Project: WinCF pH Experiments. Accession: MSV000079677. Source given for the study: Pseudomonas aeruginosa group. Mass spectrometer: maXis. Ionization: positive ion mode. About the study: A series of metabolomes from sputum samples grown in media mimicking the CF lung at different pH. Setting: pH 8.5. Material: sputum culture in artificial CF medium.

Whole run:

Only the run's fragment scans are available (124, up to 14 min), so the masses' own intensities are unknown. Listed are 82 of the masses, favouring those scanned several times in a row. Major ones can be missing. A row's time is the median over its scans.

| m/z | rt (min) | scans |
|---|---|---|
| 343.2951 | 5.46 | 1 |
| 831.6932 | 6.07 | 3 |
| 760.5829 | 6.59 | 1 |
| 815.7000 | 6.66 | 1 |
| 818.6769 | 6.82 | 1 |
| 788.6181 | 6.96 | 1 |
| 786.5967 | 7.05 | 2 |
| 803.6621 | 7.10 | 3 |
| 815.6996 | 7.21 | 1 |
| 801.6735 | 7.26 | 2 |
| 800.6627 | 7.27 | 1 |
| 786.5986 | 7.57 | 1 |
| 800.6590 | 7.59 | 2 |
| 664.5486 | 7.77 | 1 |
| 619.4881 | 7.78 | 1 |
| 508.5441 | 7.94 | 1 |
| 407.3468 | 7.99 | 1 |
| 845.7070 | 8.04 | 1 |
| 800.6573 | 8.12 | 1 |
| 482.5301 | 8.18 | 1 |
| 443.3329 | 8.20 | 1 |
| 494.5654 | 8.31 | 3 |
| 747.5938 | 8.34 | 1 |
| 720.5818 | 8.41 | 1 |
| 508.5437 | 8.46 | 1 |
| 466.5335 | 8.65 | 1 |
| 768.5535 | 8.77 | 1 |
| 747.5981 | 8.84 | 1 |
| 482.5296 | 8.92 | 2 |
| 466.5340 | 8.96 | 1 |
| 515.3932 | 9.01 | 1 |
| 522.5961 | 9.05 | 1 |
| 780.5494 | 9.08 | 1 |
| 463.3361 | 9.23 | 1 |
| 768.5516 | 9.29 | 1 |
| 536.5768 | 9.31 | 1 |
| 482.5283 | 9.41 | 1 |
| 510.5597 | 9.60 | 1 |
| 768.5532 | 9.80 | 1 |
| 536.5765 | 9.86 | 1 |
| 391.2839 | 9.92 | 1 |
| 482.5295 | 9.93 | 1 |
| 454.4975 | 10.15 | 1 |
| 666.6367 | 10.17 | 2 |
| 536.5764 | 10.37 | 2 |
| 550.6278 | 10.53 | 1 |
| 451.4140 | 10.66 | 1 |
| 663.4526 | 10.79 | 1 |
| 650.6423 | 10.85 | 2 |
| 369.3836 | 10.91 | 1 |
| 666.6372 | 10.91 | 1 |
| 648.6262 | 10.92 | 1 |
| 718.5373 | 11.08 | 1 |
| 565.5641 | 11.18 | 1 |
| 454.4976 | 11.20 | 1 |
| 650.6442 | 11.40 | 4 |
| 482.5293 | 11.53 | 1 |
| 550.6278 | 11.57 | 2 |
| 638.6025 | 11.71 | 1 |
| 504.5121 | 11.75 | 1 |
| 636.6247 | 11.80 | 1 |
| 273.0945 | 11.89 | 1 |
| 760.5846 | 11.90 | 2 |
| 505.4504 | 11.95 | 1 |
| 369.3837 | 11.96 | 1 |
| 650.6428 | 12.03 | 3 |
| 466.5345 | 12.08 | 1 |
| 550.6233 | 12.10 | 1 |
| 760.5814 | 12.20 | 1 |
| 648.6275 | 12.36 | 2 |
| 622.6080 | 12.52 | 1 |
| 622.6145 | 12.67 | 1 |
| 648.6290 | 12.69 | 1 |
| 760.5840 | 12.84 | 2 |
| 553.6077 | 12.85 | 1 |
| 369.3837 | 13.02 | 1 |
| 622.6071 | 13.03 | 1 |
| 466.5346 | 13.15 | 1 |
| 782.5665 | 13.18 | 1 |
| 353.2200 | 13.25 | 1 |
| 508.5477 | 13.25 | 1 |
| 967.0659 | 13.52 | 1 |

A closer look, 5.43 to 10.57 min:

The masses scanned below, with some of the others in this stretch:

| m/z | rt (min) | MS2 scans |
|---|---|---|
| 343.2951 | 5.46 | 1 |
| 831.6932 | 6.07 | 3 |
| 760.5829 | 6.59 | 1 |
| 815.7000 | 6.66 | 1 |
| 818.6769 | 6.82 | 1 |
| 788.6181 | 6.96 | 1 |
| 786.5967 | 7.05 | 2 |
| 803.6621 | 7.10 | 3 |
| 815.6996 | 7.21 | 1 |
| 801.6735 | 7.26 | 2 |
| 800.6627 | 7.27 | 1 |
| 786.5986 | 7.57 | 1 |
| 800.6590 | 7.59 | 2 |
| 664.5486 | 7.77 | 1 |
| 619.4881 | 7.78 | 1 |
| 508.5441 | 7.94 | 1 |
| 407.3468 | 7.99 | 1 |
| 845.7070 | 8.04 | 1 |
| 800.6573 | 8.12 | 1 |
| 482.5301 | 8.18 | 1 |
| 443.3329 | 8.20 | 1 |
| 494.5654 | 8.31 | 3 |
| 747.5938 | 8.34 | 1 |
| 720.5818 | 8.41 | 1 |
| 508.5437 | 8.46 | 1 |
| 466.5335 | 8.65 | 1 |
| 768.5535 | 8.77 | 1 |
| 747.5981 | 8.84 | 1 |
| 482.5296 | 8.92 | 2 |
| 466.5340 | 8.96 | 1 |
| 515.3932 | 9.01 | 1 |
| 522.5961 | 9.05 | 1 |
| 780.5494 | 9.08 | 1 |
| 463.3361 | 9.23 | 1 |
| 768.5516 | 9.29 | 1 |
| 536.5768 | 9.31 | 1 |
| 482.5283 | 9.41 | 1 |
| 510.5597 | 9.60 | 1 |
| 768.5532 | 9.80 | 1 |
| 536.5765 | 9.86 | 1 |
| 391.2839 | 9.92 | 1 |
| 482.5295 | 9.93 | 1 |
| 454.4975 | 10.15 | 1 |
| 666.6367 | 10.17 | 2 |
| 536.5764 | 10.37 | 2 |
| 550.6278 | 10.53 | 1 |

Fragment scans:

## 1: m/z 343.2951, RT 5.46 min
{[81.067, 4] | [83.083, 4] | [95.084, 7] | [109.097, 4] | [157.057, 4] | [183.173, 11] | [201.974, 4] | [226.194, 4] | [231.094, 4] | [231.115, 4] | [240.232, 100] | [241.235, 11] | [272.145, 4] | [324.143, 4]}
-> The ion is C19H39N2O3+. Estimated probability 0.98. Likely class: Carboxylic acids and derivatives. A better scan would help confirm this.
Peak formulas, by exact mass:
- 240.232 = C15H30NO+
- 183.173 = C12H23O+
- 95.084 = C7H11+

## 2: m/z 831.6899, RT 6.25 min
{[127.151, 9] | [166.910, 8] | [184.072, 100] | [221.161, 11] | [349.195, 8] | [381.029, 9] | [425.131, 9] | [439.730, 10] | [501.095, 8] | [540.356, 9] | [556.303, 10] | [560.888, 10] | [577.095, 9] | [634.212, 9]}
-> Tentative composition C47H96N2O7P+.
Peak formulas, by exact mass:
- 184.072 = C5H15NO4P+

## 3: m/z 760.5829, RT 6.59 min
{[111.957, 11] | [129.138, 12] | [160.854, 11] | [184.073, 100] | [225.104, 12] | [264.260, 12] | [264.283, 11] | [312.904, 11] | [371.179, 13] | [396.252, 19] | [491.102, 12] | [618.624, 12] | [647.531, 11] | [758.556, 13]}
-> Level 3: PC 34:1 | C42H82NO8P | [M+H]+.
Peak formulas, by exact mass:
- 184.073 = C5H15NO4P+

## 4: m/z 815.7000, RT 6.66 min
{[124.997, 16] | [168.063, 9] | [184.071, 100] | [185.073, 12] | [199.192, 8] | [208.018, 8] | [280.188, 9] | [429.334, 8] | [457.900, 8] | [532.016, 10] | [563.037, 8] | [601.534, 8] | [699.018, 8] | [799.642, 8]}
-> The ion is C47H96N2O6P+. A better scan would help confirm this. Some main peaks are unassigned, so the spectrum may be mixed.

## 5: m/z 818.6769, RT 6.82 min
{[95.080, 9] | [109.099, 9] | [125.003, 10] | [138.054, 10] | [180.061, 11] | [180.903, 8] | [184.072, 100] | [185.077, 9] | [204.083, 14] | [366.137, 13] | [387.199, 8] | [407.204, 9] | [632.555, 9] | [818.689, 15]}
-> Tentatively the lipid PC O-38:2 (C46H90NO7P, [M+NH4]+). What was isolated is the M+1 isotope of that ion. Estimated probability 0.54.

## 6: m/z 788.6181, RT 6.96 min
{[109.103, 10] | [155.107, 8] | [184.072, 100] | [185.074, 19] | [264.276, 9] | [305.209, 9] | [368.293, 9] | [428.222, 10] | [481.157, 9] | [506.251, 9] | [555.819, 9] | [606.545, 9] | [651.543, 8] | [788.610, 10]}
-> PC 36:1, C44H86NO8P, [M+H]+; phosphatidylcholine by its class-specific fragments. Sum composition; the individual chains are not resolved.
Peak formulas, by exact mass:
- 788.610 = C44H87NO8P+ (precursor)
- 606.545 = C38H72NO4+
- 305.209 = C19H29O3+
- 184.072 = C5H15NO4P+
- 155.107 = C9H15O2+

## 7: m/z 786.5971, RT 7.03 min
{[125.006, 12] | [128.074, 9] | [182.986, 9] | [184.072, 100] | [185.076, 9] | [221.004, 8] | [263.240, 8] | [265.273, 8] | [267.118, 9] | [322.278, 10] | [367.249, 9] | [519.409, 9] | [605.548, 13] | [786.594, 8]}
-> Fragments are those of a phosphatidylcholine. Mass fits PC 36:2, C44H84NO8P, as [M+H]+.
Peak formulas, by exact mass:
- 786.594 = C44H85NO8P+ (precursor)
- 605.548 = C39H73O4+
- 367.249 = C21H35O5+
- 267.118 = C21H15+

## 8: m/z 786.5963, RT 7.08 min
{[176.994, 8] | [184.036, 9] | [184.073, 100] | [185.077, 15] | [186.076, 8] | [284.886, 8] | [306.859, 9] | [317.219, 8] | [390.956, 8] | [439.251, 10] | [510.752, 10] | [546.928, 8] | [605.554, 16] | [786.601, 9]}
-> PC 36:2, C44H84NO8P, [M+H]+; phosphatidylcholine by its class-specific fragments.
Peak formulas, by exact mass:
- 786.601 = C44H85NO8P+ (precursor)
- 184.073 = C5H15NO4P+
- 184.036 = C4H11NO5P+
- 176.994 = C5H6O5P+

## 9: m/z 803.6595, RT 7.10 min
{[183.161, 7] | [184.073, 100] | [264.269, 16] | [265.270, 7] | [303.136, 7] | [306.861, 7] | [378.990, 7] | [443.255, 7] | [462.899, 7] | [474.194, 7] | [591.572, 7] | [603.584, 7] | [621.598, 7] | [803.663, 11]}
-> Tentative composition C45H92N2O7P+.
Peak formulas, by exact mass:
- 803.663 = C45H92N2O7P+ (precursor)
- 621.598 = C44H77O+
- 264.269 = C18H34N+
- 184.073 = C5H15NO4P+

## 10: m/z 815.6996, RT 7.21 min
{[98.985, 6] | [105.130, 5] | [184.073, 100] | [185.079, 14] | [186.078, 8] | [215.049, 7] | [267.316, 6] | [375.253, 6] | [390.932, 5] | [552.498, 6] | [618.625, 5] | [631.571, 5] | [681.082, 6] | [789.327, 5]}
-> SM 42:1;O2, C47H95N2O6P, [M+H]+; sphingomyelin by its class-specific fragments.
Peak formulas, by exact mass:
- 184.073 = C5H15NO4P+
- 98.985 = H4O4P+

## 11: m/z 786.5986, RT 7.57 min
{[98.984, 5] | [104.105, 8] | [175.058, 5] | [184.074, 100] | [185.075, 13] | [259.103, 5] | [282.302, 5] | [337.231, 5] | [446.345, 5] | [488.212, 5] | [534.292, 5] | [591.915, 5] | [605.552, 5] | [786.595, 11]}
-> Level 3: PC 36:2 | C44H84NO8P | [M+H]+. Sum composition; the individual chains are not resolved.
Peak formulas, by exact mass:
- 184.074 = C5H15NO4P+
- 98.984 = H4O4P+

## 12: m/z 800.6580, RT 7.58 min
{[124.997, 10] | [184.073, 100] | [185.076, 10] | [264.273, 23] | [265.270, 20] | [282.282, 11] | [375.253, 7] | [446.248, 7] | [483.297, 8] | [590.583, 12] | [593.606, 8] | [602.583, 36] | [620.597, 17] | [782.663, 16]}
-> Mass differences fit C6H12O6 to 620.597. Formula: undetermined. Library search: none.

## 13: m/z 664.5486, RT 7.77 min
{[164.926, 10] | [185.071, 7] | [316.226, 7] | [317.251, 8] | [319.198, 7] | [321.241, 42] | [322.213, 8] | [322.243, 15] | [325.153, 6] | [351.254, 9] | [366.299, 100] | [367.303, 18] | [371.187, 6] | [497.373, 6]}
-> Tentative composition C40H74NO6+. A better scan would help confirm this. Estimated probability 0.79.
Peak formulas, by exact mass:
- 366.299 = C22H40NO3+
- 351.254 = C21H35O4+
- 321.241 = C20H33O3+
- 316.226 = C20H30NO2+

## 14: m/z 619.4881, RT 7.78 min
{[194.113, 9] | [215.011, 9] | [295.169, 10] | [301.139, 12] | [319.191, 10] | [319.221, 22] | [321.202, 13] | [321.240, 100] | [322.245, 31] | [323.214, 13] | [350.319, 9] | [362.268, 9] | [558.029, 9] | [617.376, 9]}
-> Tentative composition C36H68NaO6+. A better scan would help confirm this. Estimated probability 0.78.
Peak formulas, by exact mass:
- 321.240 = C18H34NaO3+
- 321.202 = C17H30NaO4+

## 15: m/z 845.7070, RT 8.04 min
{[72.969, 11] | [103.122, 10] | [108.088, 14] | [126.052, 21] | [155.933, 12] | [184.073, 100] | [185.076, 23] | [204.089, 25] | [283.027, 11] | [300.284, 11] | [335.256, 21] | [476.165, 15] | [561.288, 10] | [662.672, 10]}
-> Tentatively the lipid PC O-40:2 (C48H94NO7P, [M+NH4]+). A better scan would help confirm this. Estimated probability 0.67.
Peak formulas, by exact mass:
- 335.256 = C21H35O3+
- 204.089 = C11H12N2O2+•
- 184.073 = C5H15NO4P+
- 103.122 = C5H15N2+

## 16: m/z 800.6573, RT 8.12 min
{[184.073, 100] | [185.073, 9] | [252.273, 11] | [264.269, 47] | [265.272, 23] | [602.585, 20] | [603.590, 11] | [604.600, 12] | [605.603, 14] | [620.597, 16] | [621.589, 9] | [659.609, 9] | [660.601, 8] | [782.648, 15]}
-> ether phosphatidylcholine; PC O-38:2; C46H90NO7P; [M+H]+. Only the total of carbons and double bonds is known.
Peak formulas, by exact mass:
- 660.601 = C39H83NO4P+
- 659.609 = C40H84O4P+
- 620.597 = C40H78NO3+
- 605.603 = C44H77+
- 604.600 = C40H78NO2+
- 602.585 = C40H76NO2+
- 264.269 = C18H34N+
- 184.073 = C5H15NO4P+

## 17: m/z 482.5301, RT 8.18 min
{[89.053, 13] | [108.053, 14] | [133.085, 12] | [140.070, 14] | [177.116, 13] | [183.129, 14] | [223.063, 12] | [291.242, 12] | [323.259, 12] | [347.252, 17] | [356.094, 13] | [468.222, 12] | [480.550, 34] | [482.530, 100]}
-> Formula: undetermined. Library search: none.

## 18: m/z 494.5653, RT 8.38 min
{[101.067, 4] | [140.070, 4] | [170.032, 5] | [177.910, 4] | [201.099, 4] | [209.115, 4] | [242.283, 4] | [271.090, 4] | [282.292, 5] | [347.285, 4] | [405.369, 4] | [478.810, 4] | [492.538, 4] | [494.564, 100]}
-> Tentative composition C34H72N+.

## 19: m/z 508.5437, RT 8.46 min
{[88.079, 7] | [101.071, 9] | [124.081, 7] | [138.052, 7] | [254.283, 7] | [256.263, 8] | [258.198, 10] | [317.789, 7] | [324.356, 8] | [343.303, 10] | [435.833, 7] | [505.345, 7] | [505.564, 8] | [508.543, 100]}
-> Tentative composition C34H70NO+. A better scan would help confirm this.

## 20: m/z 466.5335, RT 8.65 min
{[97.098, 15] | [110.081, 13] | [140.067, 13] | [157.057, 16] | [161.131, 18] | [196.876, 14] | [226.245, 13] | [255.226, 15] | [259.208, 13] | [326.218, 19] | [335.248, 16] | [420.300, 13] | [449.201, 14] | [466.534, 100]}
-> Tentative composition C32H68N+. Some main peaks are unassigned, so the spectrum may be mixed.

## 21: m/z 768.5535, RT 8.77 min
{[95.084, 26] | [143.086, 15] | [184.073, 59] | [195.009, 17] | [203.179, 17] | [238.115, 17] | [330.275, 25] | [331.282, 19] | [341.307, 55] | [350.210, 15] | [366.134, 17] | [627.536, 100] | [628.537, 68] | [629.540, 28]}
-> The ion is C43H79NO8P+. Estimated probability 0.99.
Peak formulas, by exact mass:
- 627.536 = C41H71O4+
- 341.307 = C24H39N+•
- 331.282 = C19H39O4+
- 203.179 = C15H23+
- 195.009 = C8H6NO3P+•
- 184.073 = C5H15NO4P+
- 143.086 = C11H11+

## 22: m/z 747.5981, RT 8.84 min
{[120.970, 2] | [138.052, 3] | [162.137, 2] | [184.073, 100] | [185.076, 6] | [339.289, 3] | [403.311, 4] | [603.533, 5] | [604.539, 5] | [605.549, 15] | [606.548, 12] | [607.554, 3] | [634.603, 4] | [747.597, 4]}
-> Tentative composition C41H84N2O7P+. This ion alone may not settle the call. Estimated probability 0.65.
Peak formulas, by exact mass:
- 604.539 = C35H75NO4P+
- 184.073 = C5H15NO4P+

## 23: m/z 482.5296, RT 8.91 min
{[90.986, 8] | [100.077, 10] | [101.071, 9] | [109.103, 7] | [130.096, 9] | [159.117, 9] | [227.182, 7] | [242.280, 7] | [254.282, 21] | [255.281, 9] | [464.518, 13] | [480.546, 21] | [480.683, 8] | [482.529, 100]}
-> The ion is C32H68NO+. A better scan would help confirm this.

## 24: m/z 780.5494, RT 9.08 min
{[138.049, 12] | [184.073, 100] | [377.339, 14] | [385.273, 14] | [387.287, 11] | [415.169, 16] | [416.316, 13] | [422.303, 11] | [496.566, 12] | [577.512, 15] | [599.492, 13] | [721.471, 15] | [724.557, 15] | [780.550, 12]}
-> PC 36:5, C44H78NO8P, [M+H]+; phosphatidylcholine by its class-specific fragments. Only the total of carbons and double bonds is known.
Peak formulas, by exact mass:
- 780.550 = C44H79NO8P+ (precursor)
- 416.316 = C26H42NO3+
- 387.287 = C25H39O3+
- 377.339 = C25H45O2+
- 184.073 = C5H15NO4P+

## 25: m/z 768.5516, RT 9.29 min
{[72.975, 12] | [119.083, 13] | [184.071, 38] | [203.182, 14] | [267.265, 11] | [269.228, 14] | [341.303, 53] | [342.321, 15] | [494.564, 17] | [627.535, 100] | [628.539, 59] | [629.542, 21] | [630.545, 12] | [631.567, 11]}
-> The ion is C43H79NO8P+. Estimated probability 0.98.
Peak formulas, by exact mass:
- 631.567 = C41H75O4+
- 628.539 = C37H75NO4P+
- 627.535 = C41H71O4+
- 494.564 = C34H72N+
- 341.303 = C21H41O3+
- 269.228 = C20H29+

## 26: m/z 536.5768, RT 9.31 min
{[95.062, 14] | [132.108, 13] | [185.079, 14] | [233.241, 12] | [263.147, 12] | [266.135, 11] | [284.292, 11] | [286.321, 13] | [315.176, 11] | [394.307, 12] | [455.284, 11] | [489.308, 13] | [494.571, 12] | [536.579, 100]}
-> Tentative composition C36H74NO+. A better scan would help confirm this. Some main peaks are unassigned, so the spectrum may be mixed.

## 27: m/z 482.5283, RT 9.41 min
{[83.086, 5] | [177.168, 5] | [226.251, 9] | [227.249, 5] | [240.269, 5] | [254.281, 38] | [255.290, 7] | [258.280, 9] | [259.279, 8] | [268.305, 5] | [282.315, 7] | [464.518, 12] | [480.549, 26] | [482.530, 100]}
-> The ion is C32H68NO+. A better scan would help confirm this.

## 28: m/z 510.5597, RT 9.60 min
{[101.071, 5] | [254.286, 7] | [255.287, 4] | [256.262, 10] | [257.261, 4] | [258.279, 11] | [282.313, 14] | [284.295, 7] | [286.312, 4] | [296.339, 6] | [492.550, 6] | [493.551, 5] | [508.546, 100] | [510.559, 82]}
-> Tentative composition C34H72NO+. A better scan would help confirm this.

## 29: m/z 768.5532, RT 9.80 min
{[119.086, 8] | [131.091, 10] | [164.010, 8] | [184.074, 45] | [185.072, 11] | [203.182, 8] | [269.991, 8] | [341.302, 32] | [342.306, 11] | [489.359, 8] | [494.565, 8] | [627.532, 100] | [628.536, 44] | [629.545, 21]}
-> The ion is C43H79NO8P+. Estimated probability 0.98.
Peak formulas, by exact mass:
- 627.532 = C41H71O4+
- 494.565 = C34H72N+
- 489.359 = C30H49O5+
- 341.302 = C21H41O3+
- 164.010 = C4H7NO4P+
- 119.086 = C9H11+

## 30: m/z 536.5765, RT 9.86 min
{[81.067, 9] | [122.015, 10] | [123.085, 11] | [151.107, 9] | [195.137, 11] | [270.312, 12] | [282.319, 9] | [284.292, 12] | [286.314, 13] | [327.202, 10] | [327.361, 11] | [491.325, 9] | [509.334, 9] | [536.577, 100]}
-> Tentative composition C36H74NO+.

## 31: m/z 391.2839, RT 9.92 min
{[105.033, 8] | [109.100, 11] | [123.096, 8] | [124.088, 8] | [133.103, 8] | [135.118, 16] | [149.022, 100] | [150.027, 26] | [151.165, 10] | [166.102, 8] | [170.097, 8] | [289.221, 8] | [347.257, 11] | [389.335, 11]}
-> C24H39O4+; most likely C24H38O4 as [M+H]+. No structure assigned. Estimated probability 0.90.
Candidates for C24H38O4 [M+H]+, with the chance of each:
- 2-O-decyl 1-O-hexyl benzene-1,2-dicarboxylate, CCCCCCCCCCOC(=O)c1ccccc1C(=O)OCCCCCC, p=6%
- Dioctyl Phthalate, CCCCCCCCOC(=O)c1ccccc1C(=O)OCCCCCCCC, p=4%
- other, p=90%
Peak formulas, by exact mass:
- 347.257 = C22H35O3+ (loss of C2H4O)
- 149.022 = C8H5O3+
- 135.118 = C10H15+
- 105.033 = C7H5O+

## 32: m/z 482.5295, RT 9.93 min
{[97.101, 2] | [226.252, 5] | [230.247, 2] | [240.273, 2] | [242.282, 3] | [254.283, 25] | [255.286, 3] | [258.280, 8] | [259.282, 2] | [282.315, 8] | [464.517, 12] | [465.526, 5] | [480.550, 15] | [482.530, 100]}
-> C32H68NO+; most likely C32H67NO as [M+H]+. No structure assigned. Estimated probability 0.84.
Candidates for C32H67NO [M+H]+, with the chance of each:
- N-hexadecylhexadecan-1-amine oxide, CCCCCCCCCCCCCCCC[NH+]([O-])CCCCCCCCCCCCCCCC, p=26%
- CCCCCCCCCCCCCCCCCC[NH+]([O-])CCCCCCCCCCCCCC (in silico), p=5%
- other, p=69%
Peak formulas, by exact mass:
- 482.530 = C32H68NO+ (precursor)
- 464.517 = C32H66N+ (loss of H2O)
- 282.315 = C19H40N+
- 258.280 = C16H36NO+
- 254.283 = C17H36N+
- 230.247 = C14H32NO+
- 226.252 = C15H32N+
- 97.101 = C7H13+

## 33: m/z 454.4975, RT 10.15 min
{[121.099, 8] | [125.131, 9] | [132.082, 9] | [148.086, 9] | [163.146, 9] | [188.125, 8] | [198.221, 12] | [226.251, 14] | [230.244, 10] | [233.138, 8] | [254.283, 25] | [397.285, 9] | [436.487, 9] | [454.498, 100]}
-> Tentative composition C30H64NO+.

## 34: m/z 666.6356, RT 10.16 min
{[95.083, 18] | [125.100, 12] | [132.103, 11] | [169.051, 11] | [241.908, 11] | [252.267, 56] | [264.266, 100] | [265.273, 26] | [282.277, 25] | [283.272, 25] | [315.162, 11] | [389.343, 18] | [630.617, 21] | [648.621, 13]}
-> The ion is C42H84NO4+. A better scan would help confirm this. Some main peaks are unassigned, so the spectrum may be mixed.

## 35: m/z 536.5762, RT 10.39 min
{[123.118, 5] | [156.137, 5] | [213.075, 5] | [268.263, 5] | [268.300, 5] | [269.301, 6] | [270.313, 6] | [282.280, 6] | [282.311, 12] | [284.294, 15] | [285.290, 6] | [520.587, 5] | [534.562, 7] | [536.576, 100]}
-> Tentative composition C36H74NO+.

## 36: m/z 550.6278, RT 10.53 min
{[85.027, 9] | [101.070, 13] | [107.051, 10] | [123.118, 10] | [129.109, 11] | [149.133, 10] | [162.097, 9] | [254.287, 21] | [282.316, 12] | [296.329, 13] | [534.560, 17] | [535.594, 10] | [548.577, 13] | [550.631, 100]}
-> Tentative composition C38H80N+.

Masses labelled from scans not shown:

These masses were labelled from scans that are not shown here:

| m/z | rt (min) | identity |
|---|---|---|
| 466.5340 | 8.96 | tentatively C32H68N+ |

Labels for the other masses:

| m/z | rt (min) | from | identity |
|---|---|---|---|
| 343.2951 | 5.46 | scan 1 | probably C19H39N2O3+ |
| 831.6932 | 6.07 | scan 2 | tentatively C47H96N2O7P+ |
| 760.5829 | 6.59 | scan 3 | PC 34:1, C42H82NO8P [M+H]+ |
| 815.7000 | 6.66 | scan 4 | probably C47H96N2O6P+ (the spectrum may be mixed) |
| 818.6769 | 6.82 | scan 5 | perhaps an isotope peak of C46H94N2O7P+ |
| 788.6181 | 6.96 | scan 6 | PC 36:1, C44H86NO8P [M+H]+ |
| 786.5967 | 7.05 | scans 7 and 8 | PC 36:2, C44H84NO8P [M+H]+ |
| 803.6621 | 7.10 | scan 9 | tentatively C45H92N2O7P+ |
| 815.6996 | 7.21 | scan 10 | SM 42:1;O2, C47H95N2O6P [M+H]+ |
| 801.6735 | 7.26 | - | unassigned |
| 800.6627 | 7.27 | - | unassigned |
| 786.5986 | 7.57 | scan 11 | PC 36:2, C44H84NO8P [M+H]+ |
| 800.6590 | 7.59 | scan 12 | unassigned |
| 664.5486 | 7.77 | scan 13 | tentatively C40H74NO6+ |
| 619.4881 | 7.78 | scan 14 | tentatively C36H68NaO6+ |
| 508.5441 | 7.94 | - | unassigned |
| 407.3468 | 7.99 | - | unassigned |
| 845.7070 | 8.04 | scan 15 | tentatively PC O-40:2, C48H94NO7P [M+NH4]+ |
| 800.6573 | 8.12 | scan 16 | PC O-38:2, C46H90NO7P [M+H]+ |
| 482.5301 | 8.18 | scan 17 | unassigned |
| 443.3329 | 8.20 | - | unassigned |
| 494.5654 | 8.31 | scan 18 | tentatively C34H72N+ |
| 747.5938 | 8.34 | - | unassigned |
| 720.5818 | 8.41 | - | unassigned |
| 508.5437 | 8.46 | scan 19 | tentatively C34H70NO+ |
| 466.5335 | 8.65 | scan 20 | tentatively C32H68N+ (the spectrum may be mixed) |
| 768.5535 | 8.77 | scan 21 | C43H79NO8P+ |
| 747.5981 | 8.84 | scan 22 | tentatively C41H84N2O7P+ |
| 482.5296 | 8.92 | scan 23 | probably C32H68NO+ |
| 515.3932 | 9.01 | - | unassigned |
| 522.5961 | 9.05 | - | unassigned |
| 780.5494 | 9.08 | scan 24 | PC 36:5, C44H78NO8P [M+H]+ |
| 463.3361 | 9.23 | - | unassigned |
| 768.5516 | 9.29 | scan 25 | C43H79NO8P+ |
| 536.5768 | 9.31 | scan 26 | tentatively C36H74NO+ (the spectrum may be mixed) |
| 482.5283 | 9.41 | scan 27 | probably C32H68NO+ |
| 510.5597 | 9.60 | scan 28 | tentatively C34H72NO+ |
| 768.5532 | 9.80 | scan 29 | C43H79NO8P+ |
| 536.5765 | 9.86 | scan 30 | tentatively C36H74NO+ |
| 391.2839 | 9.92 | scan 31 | probably C24H38O4 [M+H]+ |
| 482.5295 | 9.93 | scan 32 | probably C32H67NO [M+H]+ |
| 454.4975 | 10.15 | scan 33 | tentatively C30H64NO+ |
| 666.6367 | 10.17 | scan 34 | probably C42H84NO4+ (the spectrum may be mixed) |
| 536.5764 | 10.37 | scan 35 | tentatively C36H74NO+ |
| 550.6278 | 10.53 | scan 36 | tentatively C38H80N+ |